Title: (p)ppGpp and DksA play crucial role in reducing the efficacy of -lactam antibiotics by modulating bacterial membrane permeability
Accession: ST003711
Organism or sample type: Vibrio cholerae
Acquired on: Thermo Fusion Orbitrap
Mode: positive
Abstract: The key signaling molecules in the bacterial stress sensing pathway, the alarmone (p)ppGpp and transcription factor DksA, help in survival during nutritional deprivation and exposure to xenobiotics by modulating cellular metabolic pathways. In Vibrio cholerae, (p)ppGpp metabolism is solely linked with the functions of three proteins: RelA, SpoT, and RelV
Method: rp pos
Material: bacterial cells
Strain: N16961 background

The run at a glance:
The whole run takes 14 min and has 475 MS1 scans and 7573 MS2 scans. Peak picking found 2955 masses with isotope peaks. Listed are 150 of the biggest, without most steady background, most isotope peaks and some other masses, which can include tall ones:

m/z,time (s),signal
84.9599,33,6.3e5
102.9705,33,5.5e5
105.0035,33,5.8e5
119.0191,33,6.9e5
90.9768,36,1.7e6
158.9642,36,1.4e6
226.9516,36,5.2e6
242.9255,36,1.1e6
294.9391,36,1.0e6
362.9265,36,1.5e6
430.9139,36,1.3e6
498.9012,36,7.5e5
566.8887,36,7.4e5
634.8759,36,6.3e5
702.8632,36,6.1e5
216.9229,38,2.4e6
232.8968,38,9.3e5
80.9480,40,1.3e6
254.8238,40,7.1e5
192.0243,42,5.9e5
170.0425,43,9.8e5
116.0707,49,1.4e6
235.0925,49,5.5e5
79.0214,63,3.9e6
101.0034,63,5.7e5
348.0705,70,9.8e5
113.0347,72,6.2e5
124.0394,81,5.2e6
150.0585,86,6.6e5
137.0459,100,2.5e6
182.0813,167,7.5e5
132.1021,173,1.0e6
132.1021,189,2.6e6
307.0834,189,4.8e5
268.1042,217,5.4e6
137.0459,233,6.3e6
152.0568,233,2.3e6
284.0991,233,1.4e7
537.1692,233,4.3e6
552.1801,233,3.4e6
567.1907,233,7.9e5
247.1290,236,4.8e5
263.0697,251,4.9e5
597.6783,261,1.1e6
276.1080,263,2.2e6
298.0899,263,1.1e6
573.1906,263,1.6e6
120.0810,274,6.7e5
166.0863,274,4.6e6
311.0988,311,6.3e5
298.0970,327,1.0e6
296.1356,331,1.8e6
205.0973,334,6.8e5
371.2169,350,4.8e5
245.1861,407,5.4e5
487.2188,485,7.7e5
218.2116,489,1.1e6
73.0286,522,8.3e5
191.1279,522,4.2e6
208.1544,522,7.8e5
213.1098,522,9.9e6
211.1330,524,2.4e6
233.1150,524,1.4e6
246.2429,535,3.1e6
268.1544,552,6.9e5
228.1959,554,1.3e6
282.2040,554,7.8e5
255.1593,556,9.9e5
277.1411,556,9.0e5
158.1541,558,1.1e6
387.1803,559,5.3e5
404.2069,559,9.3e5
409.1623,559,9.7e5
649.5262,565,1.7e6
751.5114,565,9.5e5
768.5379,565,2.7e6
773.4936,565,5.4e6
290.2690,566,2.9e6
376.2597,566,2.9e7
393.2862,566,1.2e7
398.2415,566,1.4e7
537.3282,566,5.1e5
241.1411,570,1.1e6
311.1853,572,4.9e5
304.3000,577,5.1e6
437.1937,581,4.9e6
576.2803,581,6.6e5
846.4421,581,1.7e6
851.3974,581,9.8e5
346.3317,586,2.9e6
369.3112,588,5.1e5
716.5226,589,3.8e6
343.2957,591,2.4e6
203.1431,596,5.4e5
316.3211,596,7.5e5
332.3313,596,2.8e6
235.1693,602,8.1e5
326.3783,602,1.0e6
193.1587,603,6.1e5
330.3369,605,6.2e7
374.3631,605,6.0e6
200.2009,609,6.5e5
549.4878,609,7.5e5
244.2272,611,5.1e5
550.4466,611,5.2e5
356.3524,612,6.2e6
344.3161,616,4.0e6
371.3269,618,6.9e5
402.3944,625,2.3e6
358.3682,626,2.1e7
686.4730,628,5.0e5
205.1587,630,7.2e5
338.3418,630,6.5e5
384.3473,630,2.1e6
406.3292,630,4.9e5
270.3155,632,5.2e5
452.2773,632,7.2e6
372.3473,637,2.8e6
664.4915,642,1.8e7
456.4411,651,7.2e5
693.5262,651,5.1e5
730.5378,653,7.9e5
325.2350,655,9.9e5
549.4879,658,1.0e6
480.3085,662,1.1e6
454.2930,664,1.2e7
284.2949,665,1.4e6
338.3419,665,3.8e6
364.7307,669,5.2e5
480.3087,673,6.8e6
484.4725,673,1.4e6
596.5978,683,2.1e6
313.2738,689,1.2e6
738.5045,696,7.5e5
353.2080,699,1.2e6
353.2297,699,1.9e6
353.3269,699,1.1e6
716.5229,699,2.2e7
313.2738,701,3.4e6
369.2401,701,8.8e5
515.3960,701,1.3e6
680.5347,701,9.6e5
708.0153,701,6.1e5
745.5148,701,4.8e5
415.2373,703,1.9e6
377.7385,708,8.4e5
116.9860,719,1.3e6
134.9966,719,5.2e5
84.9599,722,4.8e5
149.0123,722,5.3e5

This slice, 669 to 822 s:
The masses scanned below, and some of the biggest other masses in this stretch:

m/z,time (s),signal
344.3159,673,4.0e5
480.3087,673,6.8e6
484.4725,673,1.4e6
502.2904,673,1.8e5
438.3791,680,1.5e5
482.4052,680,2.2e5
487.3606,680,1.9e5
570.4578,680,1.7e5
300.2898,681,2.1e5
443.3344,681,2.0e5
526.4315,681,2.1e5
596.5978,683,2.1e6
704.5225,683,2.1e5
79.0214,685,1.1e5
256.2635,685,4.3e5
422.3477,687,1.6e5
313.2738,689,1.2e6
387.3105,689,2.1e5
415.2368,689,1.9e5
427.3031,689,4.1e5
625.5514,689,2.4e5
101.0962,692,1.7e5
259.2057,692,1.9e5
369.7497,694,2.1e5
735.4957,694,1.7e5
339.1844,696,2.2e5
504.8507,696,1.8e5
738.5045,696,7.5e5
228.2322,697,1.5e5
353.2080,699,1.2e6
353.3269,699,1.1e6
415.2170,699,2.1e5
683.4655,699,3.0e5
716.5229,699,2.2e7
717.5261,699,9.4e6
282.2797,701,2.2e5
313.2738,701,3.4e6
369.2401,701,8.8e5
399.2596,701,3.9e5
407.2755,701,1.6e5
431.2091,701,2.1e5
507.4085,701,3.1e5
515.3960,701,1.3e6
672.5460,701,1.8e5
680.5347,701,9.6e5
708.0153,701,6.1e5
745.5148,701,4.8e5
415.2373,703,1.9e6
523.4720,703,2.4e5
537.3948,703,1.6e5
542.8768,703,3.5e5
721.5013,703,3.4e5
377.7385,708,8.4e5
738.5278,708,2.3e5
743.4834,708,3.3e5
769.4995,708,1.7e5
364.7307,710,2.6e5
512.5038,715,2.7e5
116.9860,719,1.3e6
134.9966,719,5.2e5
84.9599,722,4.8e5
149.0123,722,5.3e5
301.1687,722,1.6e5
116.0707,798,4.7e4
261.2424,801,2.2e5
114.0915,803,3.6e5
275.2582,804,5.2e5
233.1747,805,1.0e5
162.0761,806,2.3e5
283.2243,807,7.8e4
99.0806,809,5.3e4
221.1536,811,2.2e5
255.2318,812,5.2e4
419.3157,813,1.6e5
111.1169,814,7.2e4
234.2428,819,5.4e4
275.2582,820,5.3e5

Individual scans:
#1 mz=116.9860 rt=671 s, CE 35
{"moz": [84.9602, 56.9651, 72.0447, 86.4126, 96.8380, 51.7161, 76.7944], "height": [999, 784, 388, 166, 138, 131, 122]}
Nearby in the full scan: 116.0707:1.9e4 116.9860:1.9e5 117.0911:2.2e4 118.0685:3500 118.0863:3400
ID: Reads as inorganic or metal-containing ion. A better scan would help confirm this.

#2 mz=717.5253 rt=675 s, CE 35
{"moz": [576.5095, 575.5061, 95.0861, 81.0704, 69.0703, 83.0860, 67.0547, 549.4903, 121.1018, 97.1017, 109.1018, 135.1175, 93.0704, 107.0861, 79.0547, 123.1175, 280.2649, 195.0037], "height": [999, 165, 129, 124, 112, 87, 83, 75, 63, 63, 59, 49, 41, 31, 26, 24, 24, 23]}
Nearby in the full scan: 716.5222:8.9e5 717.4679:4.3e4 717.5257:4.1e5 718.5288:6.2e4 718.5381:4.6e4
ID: Composition C39H75NO8P+; not identified further. The selected precursor is its M+1 isotope peak.

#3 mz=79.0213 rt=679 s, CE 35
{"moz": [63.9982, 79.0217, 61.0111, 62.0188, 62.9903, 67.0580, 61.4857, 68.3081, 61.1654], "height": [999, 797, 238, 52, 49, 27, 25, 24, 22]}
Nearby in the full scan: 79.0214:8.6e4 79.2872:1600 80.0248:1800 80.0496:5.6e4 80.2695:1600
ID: [M+H]+ of C2H6OS: Dimethyl sulfoxide, C[S+](C)[O-].
Possible structures for C2H6OS [M+H]+ (probability):
0.90 Dimethyl sulfoxide, C[S+](C)[O-]
0.10 none of these
Fragment ions:
61.0111: C2H5S+ (H2O lost)
62.9903: CH3OS+ (CH4 lost)
79.0217: C2H7OS+ (precursor)

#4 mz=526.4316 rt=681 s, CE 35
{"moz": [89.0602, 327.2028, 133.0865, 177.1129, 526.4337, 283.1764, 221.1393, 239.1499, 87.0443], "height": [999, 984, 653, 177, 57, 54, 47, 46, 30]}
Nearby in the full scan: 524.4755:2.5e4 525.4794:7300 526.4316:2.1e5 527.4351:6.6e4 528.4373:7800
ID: Ion C27H60NO8+, likely [M+NH4]+ of C27H56O8; structure open. Class: Organooxygen compounds.
Fragment ions:
239.1499: C10H23O6+
283.1764: C12H27O7+
327.2028: C14H31O8+
526.4337: C27H60NO8+ (precursor)

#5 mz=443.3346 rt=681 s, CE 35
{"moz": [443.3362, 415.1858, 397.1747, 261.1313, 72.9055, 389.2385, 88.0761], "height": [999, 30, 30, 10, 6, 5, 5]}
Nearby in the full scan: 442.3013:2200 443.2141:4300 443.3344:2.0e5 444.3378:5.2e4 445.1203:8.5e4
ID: Composition C23H48NaO6+; not identified further. This ion alone may not settle the call.

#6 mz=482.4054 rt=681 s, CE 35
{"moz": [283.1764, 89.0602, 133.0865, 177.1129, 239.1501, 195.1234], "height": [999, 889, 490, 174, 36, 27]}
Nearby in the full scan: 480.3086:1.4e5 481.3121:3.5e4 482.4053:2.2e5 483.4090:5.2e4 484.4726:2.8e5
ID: Ion C25H56NO7+, likely [M+NH4]+ of C25H52O7; structure open.
Possible structures for C25H52O7 [M+NH4]+ (probability):
0.27 CCCCCCCCCCCCCOCCOCCOCCOCCOCCOCCO
0.08 CCCCCCCCCCCC(C)OCCOCCOCCOCCOCCOCCO (in silico)
0.65 none of these
Fragment ions:
283.1764: C12H27O7+

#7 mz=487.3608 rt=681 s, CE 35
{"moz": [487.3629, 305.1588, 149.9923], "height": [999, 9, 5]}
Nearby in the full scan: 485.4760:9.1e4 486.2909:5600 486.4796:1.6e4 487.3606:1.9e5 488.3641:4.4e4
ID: Comes out with scan 6, and the two masses fit one molecule, C25H52O7, as [M+NH4]+ there and [M+Na]+ here. The ion is then C25H52NaO7+.
Fragment ions:
305.1588: C12H26NaO7+
487.3629: C25H52NaO7+ (precursor)

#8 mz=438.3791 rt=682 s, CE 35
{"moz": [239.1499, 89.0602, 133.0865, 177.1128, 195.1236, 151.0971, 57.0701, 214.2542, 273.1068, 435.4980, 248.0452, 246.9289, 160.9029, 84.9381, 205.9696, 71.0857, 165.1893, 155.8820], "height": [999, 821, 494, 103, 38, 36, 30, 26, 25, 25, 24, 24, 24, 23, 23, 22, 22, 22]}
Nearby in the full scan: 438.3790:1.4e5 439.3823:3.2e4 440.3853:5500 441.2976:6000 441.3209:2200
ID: Ion C23H52NO6+, likely [M+NH4]+ of C23H48O6; structure open.
Possible structures for C23H48O6 [M+NH4]+ (probability):
0.20 2-[2-[2-[2-(2-tridecoxyethoxy)ethoxy]ethoxy]ethoxy]ethanol, CCCCCCCCCCCCCOCCOCCOCCOCCOCCO
0.11 CCCCCCCCCCCC(C)OCCOCCOCCOCCOCCO (in silico)
0.69 none of these
Fragment ions:
239.1499: C10H23O6+

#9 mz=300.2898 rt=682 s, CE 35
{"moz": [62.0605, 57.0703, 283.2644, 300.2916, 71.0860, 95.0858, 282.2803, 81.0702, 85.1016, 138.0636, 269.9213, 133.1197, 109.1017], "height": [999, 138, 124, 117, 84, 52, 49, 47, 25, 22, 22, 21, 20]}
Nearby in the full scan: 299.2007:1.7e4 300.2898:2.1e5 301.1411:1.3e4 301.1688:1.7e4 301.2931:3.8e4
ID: Level 2: Palmitoylethanolamide | C18H37NO2 | [M+H]+ | CCCCCCCCCCCCCCCC(=O)NCCO Shorthand NAE 16:0. The spectrum does not place double bonds or branches.
Fragment ions:
57.0703: C4H9+
62.0605: C2H8NO+
71.0860: C5H11+
81.0702: C6H9+
85.1016: C6H13+
95.0858: C7H11+
109.1017: C8H13+
282.2803: C18H36NO+ (H2O lost)
283.2644: C18H35O2+ (NH3 lost)
300.2916: C18H38NO2+ (precursor)

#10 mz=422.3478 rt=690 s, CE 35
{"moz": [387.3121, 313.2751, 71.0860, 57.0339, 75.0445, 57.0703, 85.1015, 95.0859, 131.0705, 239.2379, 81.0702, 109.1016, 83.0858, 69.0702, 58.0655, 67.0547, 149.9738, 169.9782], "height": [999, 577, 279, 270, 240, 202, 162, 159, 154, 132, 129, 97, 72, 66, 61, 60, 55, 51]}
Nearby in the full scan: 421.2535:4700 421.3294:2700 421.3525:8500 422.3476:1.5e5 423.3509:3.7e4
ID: Ion C22H48NO6+, likely [M+NH4]+ of C22H44O6; structure open.
Fragment ions:
57.0339: C3H5O+
57.0703: C4H9+
67.0547: C5H7+
69.0702: C5H9+
71.0860: C5H11+
75.0445: C3H7O2+
81.0702: C6H9+
83.0858: C6H11+
85.1015: C6H13+
95.0859: C7H11+
109.1016: C8H13+
131.0705: C6H11O3+
313.2751: C19H37O3+
387.3121: C22H43O5+ (H2O + NH3 lost)

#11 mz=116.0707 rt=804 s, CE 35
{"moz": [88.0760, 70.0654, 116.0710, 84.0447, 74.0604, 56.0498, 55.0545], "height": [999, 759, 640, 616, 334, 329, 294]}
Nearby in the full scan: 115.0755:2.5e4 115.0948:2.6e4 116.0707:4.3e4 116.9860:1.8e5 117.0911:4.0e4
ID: Composition C5H10NO2+; not identified further.
Fragment ions:
55.0545: C4H7+ (CH3NO2 lost)
56.0498: C3H6N+ (C2H4O2 lost)
70.0654: C4H8N+ (CH2O2 lost)
74.0604: C3H8NO+ (C2H2O lost)
84.0447: C4H6NO+ (CH4O lost)
88.0760: C4H10NO+ (CO lost)
116.0710: C5H10NO2+ (precursor)

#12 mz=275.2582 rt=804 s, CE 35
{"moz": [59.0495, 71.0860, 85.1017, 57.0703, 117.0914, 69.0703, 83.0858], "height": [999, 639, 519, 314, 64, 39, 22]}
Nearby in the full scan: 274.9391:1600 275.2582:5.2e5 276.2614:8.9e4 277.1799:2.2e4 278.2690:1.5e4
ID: Ion C16H35O3+, likely [M+H]+ of C16H34O3; structure open.
Possible structures for C16H34O3 [M+H]+ (probability):
0.11 1-(1-decoxypropan-2-yloxy)propan-2-ol, CCCCCCCCCCOCC(C)OCC(C)O
0.08 CC(C)CCCC(C)CCOCC(C)OCC(C)O (in silico)
0.81 none of these
Fragment ions:
57.0703: C4H9+
59.0495: C3H7O+
71.0860: C5H11+
85.1017: C6H13+
117.0914: C6H13O2+

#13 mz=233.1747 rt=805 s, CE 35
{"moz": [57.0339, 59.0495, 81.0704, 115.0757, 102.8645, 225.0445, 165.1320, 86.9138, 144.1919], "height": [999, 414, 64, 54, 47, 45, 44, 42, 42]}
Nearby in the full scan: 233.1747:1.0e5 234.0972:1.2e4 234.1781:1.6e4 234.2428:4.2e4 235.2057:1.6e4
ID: Composition C12H25O4+; not identified further.
Possible structures (probability):
0.05 C=CCOCC(C)OCC(C)OCC(C)O as [M+H]+
0.05 Tetrapropylene glycol, CC(O)COC(C)COC(C)COC(C)CO as [M+H-H2O]+
0.90 none of these
Fragment ions:
57.0339: C3H5O+
59.0495: C3H7O+
81.0704: C6H9+
115.0757: C6H11O2+

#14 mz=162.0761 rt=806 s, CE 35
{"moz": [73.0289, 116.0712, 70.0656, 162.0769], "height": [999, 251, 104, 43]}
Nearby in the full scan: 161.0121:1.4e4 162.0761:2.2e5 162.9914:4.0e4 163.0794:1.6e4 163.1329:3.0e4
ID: Composition C6H12NO4+; not identified further.
Fragment ions:
70.0656: C4H8N+ (C2H4O4 lost)
73.0289: C3H5O2+ (C3H7NO2 lost)
116.0712: C5H10NO2+ (CH2O2 lost)
162.0769: C6H12NO4+ (precursor)

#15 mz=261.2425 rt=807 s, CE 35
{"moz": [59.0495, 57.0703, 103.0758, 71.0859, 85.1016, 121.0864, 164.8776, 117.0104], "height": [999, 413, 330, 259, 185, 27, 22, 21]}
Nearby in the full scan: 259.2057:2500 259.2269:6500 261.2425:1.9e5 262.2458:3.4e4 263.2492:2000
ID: Ion C15H33O3+, likely [M+H]+ of C15H32O3; structure open.
Possible structures for C15H32O3 [M+H]+ (probability):
0.45 1-[2-(2-methoxyethoxy)ethoxy]decane, CCCCCCCCCCOCCOCCOC
0.55 none of these
Fragment ions:
57.0703: C4H9+
59.0495: C3H7O+
71.0859: C5H11+
85.1016: C6H13+
103.0758: C5H11O2+

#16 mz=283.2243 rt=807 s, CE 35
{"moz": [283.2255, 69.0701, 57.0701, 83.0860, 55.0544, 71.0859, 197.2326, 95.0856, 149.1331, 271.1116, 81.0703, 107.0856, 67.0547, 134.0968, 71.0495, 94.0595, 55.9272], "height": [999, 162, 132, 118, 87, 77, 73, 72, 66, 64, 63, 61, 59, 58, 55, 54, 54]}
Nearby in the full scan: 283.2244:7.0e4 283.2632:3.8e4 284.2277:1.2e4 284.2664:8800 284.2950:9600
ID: Ion C15H32NaO3+, likely [M+Na]+ of C15H32O3; structure open. This ion alone may not settle the call.
Fragment ions:
55.0544: C4H7+
57.0701: C4H9+
67.0547: C5H7+
69.0701: C5H9+
71.0495: C4H7O+
71.0859: C5H11+
81.0703: C6H9+
83.0860: C6H11+
95.0856: C7H11+
107.0856: C8H11+
149.1331: C11H17+
283.2255: C15H32NaO3+ (precursor)

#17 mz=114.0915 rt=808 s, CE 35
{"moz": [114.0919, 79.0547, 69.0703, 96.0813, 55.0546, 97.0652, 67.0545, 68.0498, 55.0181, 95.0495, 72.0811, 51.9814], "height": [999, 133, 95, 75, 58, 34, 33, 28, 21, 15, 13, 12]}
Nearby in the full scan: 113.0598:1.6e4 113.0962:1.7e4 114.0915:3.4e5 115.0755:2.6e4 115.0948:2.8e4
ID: Composition C6H12NO+; not identified further.
Fragment ions:
55.0181: C3H3O+ (C3H9N lost)
55.0546: C4H7+ (C2H5NO lost)
67.0545: C5H7+ (CH5NO lost)
68.0498: C4H6N+ (C2H6O lost)
69.0703: C5H9+ (CH3NO lost)
72.0811: C4H10N+ (C2H2O lost)
79.0547: C6H7+ (H2O + NH3 lost)
96.0813: C6H10N+ (H2O lost)
97.0652: C6H9O+ (NH3 lost)
114.0919: C6H12NO+ (precursor)

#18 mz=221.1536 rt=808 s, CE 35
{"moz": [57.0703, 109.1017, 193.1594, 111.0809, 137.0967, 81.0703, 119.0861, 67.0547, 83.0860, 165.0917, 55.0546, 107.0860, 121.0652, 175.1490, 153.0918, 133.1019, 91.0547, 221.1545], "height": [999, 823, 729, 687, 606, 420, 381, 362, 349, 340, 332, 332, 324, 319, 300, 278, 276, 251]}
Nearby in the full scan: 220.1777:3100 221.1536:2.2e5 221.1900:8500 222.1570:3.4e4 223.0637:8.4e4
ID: Composition C14H21O2+; not identified further.
Fragment ions:
55.0546: C4H7+
57.0703: C4H9+
67.0547: C5H7+
81.0703: C6H9+
83.0860: C6H11+
91.0547: C7H7+
107.0860: C8H11+
109.1017: C8H13+
111.0809: C7H11O+
119.0861: C9H11+
121.0652: C8H9O+
133.1019: C10H13+ (C4H8O2 lost)
137.0967: C9H13O+ (C5H8O lost)
153.0918: C9H13O2+ (C5H8 lost)
165.0917: C10H13O2+ (C4H8 lost)
175.1490: C13H19+ (CH2O2 lost)
193.1594: C13H21O+ (CO lost)
221.1545: C14H21O2+ (precursor)

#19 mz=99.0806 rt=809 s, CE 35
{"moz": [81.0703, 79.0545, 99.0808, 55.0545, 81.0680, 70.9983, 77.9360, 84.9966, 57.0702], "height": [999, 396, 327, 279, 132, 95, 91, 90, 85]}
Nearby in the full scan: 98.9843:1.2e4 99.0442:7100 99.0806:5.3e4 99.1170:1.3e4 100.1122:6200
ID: Ion C6H11O+, likely [M+H]+ of C6H10O; structure open.
Possible structures for C6H10O [M+H]+ (probability):
0.28 Mesityl oxide, CC(=O)C=C(C)C
0.10 Cyclohexanone, O=C1CCCCC1
0.09 2-methyl-1-oxaspiro[2.3]hexane, CC1OC12CCC2
0.05 5-methylbicyclo[2.1.0]pentan-1-ol, CC1C2CCC12O
0.48 none of these
Fragment ions:
55.0545: C4H7+ (C2H4O lost)
57.0702: C4H9+ (C2H2O lost)
81.0703: C6H9+ (H2O lost)
99.0808: C6H11O+ (precursor)

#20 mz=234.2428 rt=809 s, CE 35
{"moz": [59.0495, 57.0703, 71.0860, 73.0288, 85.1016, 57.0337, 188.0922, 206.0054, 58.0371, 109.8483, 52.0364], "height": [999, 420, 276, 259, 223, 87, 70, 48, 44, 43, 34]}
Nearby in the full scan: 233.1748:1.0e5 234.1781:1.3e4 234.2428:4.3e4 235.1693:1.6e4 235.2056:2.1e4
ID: Ion C13H32NO2+, likely [M+NH4]+ of C13H28O2; structure open.
Fragment ions:
57.0337: C3H5O+
57.0703: C4H9+
59.0495: C3H7O+
71.0860: C5H11+
85.1016: C6H13+

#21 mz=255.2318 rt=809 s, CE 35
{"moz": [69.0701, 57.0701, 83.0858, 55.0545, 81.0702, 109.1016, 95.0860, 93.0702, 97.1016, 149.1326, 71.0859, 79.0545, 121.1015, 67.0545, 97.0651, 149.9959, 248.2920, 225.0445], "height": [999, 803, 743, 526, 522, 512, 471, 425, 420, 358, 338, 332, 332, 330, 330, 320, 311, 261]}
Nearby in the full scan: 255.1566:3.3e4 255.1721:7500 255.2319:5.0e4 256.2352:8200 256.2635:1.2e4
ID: Composition C16H31O2+; not identified further.
Fragment ions:
55.0545: C4H7+
57.0701: C4H9+
67.0545: C5H7+
69.0701: C5H9+
71.0859: C5H11+
79.0545: C6H7+
81.0702: C6H9+
83.0858: C6H11+
93.0702: C7H9+
95.0860: C7H11+
97.0651: C6H9O+
97.1016: C7H13+
109.1016: C8H13+
121.1015: C9H13+

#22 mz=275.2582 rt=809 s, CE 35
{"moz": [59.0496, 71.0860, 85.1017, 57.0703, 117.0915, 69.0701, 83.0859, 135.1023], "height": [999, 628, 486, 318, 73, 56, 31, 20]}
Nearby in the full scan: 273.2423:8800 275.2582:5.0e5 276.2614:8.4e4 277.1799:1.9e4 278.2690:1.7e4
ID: Ion C16H35O3+, likely [M+H]+ of C16H34O3; structure open.
Possible structures for C16H34O3 [M+H]+ (probability):
0.11 1-(1-decoxypropan-2-yloxy)propan-2-ol, CCCCCCCCCCOCC(C)OCC(C)O
0.08 CC(C)CCCC(C)CCOCC(C)OCC(C)O (in silico)
0.81 none of these
Fragment ions:
57.0703: C4H9+
59.0496: C3H7O+
69.0701: C5H9+
71.0860: C5H11+
85.1017: C6H13+
117.0915: C6H13O2+

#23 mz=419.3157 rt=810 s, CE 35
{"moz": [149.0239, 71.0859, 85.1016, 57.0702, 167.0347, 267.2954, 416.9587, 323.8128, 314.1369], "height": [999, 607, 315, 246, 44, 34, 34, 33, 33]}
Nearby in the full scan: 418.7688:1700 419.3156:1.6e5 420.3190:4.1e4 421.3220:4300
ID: Formula C26H42O4 ([M+H]+), rings plus double bonds: 6. No structure assigned.
Fragment ions:
57.0702: C4H9+
71.0859: C5H11+
85.1016: C6H13+
149.0239: C8H5O3+
167.0347: C8H7O4+

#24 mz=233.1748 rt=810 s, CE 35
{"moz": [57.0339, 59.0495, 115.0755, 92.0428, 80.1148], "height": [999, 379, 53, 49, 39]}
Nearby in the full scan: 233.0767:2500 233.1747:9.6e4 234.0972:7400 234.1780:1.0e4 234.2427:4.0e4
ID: Ion C12H25O4+, likely [M+H]+ of C12H24O4; structure open.
Fragment ions:
57.0339: C3H5O+
59.0495: C3H7O+
115.0755: C6H11O2+

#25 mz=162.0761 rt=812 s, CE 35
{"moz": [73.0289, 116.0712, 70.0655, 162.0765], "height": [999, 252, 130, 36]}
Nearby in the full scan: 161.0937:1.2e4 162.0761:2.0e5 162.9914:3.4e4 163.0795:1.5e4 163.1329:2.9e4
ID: Composition C6H12NO4+; not identified further.
Fragment ions:
70.0655: C4H8N+ (C2H4O4 lost)
73.0289: C3H5O2+ (C3H7NO2 lost)
116.0712: C5H10NO2+ (CH2O2 lost)
162.0765: C6H12NO4+ (precursor)

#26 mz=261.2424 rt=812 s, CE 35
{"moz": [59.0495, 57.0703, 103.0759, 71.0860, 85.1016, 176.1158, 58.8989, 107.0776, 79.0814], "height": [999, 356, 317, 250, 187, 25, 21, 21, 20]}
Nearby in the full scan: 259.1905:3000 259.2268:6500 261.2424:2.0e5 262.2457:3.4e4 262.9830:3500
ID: Ion C15H33O3+, likely [M+H]+ of C15H32O3; structure open.
Possible structures for C15H32O3 [M+H]+ (probability):
0.45 1-[2-(2-methoxyethoxy)ethoxy]decane, CCCCCCCCCCOCCOCCOC
0.55 none of these
Fragment ions:
57.0703: C4H9+
59.0495: C3H7O+
71.0860: C5H11+
85.1016: C6H13+
103.0759: C5H11O2+

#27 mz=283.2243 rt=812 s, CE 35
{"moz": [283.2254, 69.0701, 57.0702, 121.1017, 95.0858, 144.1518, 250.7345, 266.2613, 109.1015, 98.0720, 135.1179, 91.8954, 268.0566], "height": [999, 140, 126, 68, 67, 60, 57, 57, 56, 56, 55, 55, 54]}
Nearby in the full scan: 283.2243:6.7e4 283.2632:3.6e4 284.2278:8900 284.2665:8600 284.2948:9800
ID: Ion C15H32NaO3+, likely [M+Na]+ of C15H32O3; structure open. This ion alone may not settle the call.
Fragment ions:
57.0702: C4H9+
69.0701: C5H9+
95.0858: C7H11+
109.1015: C8H13+
121.1017: C9H13+
135.1179: C10H15+
283.2254: C15H32NaO3+ (precursor)

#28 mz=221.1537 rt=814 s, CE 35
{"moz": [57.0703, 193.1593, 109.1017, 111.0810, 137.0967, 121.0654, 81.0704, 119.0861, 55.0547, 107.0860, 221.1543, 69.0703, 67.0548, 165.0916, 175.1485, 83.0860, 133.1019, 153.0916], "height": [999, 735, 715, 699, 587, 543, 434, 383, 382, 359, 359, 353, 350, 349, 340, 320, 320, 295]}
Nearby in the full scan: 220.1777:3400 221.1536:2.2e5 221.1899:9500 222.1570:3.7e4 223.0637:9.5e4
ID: Composition C14H21O2+; not identified further.
Fragment ions:
55.0547: C4H7+
57.0703: C4H9+
67.0548: C5H7+
69.0703: C5H9+
81.0704: C6H9+
83.0860: C6H11+
107.0860: C8H11+
109.1017: C8H13+
111.0810: C7H11O+
119.0861: C9H11+
121.0654: C8H9O+
133.1019: C10H13+ (C4H8O2 lost)
137.0967: C9H13O+ (C5H8O lost)
153.0916: C9H13O2+ (C5H8 lost)
165.0916: C10H13O2+ (C4H8 lost)
175.1485: C13H19+ (CH2O2 lost)
193.1593: C13H21O+ (CO lost)
221.1543: C14H21O2+ (precursor)

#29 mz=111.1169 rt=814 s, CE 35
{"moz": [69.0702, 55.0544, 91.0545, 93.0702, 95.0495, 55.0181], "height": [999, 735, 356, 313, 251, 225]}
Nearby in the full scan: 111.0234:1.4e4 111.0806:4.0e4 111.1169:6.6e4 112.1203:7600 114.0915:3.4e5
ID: Composition C8H15+; not identified further.
Fragment ions:
55.0544: C4H7+ (C4H8 lost)
69.0702: C5H9+ (C3H6 lost)

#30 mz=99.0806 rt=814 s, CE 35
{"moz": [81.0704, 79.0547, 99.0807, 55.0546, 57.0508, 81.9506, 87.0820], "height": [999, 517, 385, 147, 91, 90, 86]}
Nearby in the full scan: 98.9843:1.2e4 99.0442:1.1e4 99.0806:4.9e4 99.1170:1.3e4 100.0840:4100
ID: Ion C6H11O+, likely [M+H]+ of C6H10O; structure open.
Possible structures for C6H10O [M+H]+ (probability):
0.12 Cyclohexanone, O=C1CCCCC1
0.08 3-methylcyclopentanone, CC1CCC(=O)C1
0.07 4-hexen-3-one, CC=CC(=O)CC
0.73 none of these
Fragment ions:
55.0546: C4H7+ (C2H4O lost)
81.0704: C6H9+ (H2O lost)
99.0807: C6H11O+ (precursor)

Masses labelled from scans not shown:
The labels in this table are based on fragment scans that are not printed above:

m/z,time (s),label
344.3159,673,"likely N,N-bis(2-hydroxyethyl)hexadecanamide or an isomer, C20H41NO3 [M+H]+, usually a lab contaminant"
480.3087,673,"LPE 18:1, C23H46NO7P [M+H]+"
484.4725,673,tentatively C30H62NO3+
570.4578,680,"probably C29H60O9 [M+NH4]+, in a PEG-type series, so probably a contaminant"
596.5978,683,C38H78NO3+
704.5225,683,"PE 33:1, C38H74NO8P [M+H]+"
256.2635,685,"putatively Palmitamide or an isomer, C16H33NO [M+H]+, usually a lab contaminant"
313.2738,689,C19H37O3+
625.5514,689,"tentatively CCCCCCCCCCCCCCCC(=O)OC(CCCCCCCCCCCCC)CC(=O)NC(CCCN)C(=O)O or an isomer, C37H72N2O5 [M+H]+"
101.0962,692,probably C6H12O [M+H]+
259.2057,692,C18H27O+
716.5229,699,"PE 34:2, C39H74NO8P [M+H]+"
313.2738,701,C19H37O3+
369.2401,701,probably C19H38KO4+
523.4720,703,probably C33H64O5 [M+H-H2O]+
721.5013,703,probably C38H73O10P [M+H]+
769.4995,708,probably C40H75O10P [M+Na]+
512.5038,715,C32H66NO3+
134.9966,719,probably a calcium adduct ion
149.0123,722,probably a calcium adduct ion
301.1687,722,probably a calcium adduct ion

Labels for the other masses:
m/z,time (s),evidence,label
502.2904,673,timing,probably [M+Na]+ of the molecule that gives 480.3087 (LPE 18:1)
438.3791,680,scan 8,"probably C23H48O6 [M+NH4]+, in a PEG-type series, so probably a contaminant"
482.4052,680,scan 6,"probably C25H52O7 [M+NH4]+, in a PEG-type series, so probably a contaminant"
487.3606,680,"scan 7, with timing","probably [M+Na]+ of the molecule that gives 482.4052 (C25H52O7), in a PEG-type series, so probably a contaminant"
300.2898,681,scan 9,"putatively Palmitoylethanolamide or an isomer, C18H37NO2 [M+H]+"
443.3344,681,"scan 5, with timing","probably [M+Na]+ of the molecule that gives 438.3791 (C23H48O6), in a PEG-type series, so probably a contaminant"
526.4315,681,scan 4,"probably C27H56O8 [M+NH4]+, in a PEG-type series, so probably a contaminant"
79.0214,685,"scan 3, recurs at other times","Dimethyl sulfoxide, C2H6OS [M+H]+, usually a lab contaminant (perhaps background, or a peak's tail)"
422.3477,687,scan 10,probably C22H44O6 [M+NH4]+
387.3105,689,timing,probably [M+H-H2O]+ of the molecule that gives 422.3477 (C22H44O6)
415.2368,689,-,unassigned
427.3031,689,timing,probably [M+Na]+ of the molecule that gives 422.3477 (C22H44O6)
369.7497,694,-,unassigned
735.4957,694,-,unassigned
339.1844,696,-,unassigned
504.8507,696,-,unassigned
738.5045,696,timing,probably [M+Na]+ of the molecule that gives 716.5229 (PE 34:2)
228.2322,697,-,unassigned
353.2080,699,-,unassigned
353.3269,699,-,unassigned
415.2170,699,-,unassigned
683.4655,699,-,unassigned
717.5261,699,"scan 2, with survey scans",probably an isotope peak of 716.5229
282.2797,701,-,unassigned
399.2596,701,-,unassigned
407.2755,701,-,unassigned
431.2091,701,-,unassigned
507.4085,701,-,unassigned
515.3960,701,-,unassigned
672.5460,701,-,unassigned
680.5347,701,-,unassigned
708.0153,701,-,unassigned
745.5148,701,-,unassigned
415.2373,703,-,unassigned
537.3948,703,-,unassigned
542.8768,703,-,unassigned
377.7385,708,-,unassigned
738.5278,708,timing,probably [M+NH4]+ of the molecule that gives 721.5013 (C38H73O10P)
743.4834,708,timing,probably [M+Na]+ of the molecule that gives 721.5013 (C38H73O10P)
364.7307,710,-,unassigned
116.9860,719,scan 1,probably an inorganic or metal-containing ion
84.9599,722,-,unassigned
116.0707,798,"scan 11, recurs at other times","C5H10NO2+ (perhaps background, or a peak's tail)"
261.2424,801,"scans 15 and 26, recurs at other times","probably C15H32O3 [M+H]+ (perhaps background, or a peak's tail)"
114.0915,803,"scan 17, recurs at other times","C6H12NO+ (perhaps background, or a peak's tail)"
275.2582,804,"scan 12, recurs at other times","probably C16H34O3 [M+H]+ (perhaps background, or a peak's tail)"
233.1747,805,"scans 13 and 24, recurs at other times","probably C12H24O4 [M+H]+ (perhaps background, or a peak's tail)"
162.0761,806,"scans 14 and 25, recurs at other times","C6H12NO4+ (perhaps background, or a peak's tail)"
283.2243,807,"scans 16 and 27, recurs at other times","probably C15H32O3 [M+Na]+ (perhaps background, or a peak's tail)"
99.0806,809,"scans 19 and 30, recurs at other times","probably C6H10O [M+H]+ (perhaps background, or a peak's tail)"
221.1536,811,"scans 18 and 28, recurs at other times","C14H21O2+ (perhaps background, or a peak's tail)"
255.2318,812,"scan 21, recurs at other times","C16H31O2+ (perhaps background, or a peak's tail)"
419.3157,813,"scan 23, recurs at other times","probably C26H42O4 [M+H]+ (perhaps background, or a peak's tail)"
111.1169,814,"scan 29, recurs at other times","C8H15+ (perhaps background, or a peak's tail)"
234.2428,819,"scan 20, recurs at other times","probably C13H28O2 [M+NH4]+ (perhaps background, or a peak's tail)"
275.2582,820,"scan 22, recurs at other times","probably C16H34O3 [M+H]+ (perhaps background, or a peak's tail)"

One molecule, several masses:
- At 673 s, 2 masses probably come from one molecule, LPE 18:1 (C23H46NO7P): 480.3087 [M+H]+ and 502.2904 [M+Na]+.
- At 680 s, 2 masses probably come from one molecule, C25H52O7, in a PEG-type series, so probably a contaminant: 482.4052 [M+NH4]+ and 487.3606 [M+Na]+.
- At 680 s, 2 masses probably come from one molecule, C23H48O6, in a PEG-type series, so probably a contaminant: 438.3791 [M+NH4]+ and 443.3344 [M+Na]+.
- At 687 s, 3 masses probably come from one molecule, C22H44O6: 422.3477 [M+NH4]+, 427.3031 [M+Na]+ and 387.3105 [M+H-H2O]+.
- At 699 s, 2 masses probably come from one molecule, PE 34:2 (C39H74NO8P): 716.5229 [M+H]+ and 738.5045 [M+Na]+.
- At 703 s, 3 masses probably come from one molecule, C38H73O10P: 721.5013 [M+H]+, 743.4834 [M+Na]+ and 738.5278 [M+NH4]+.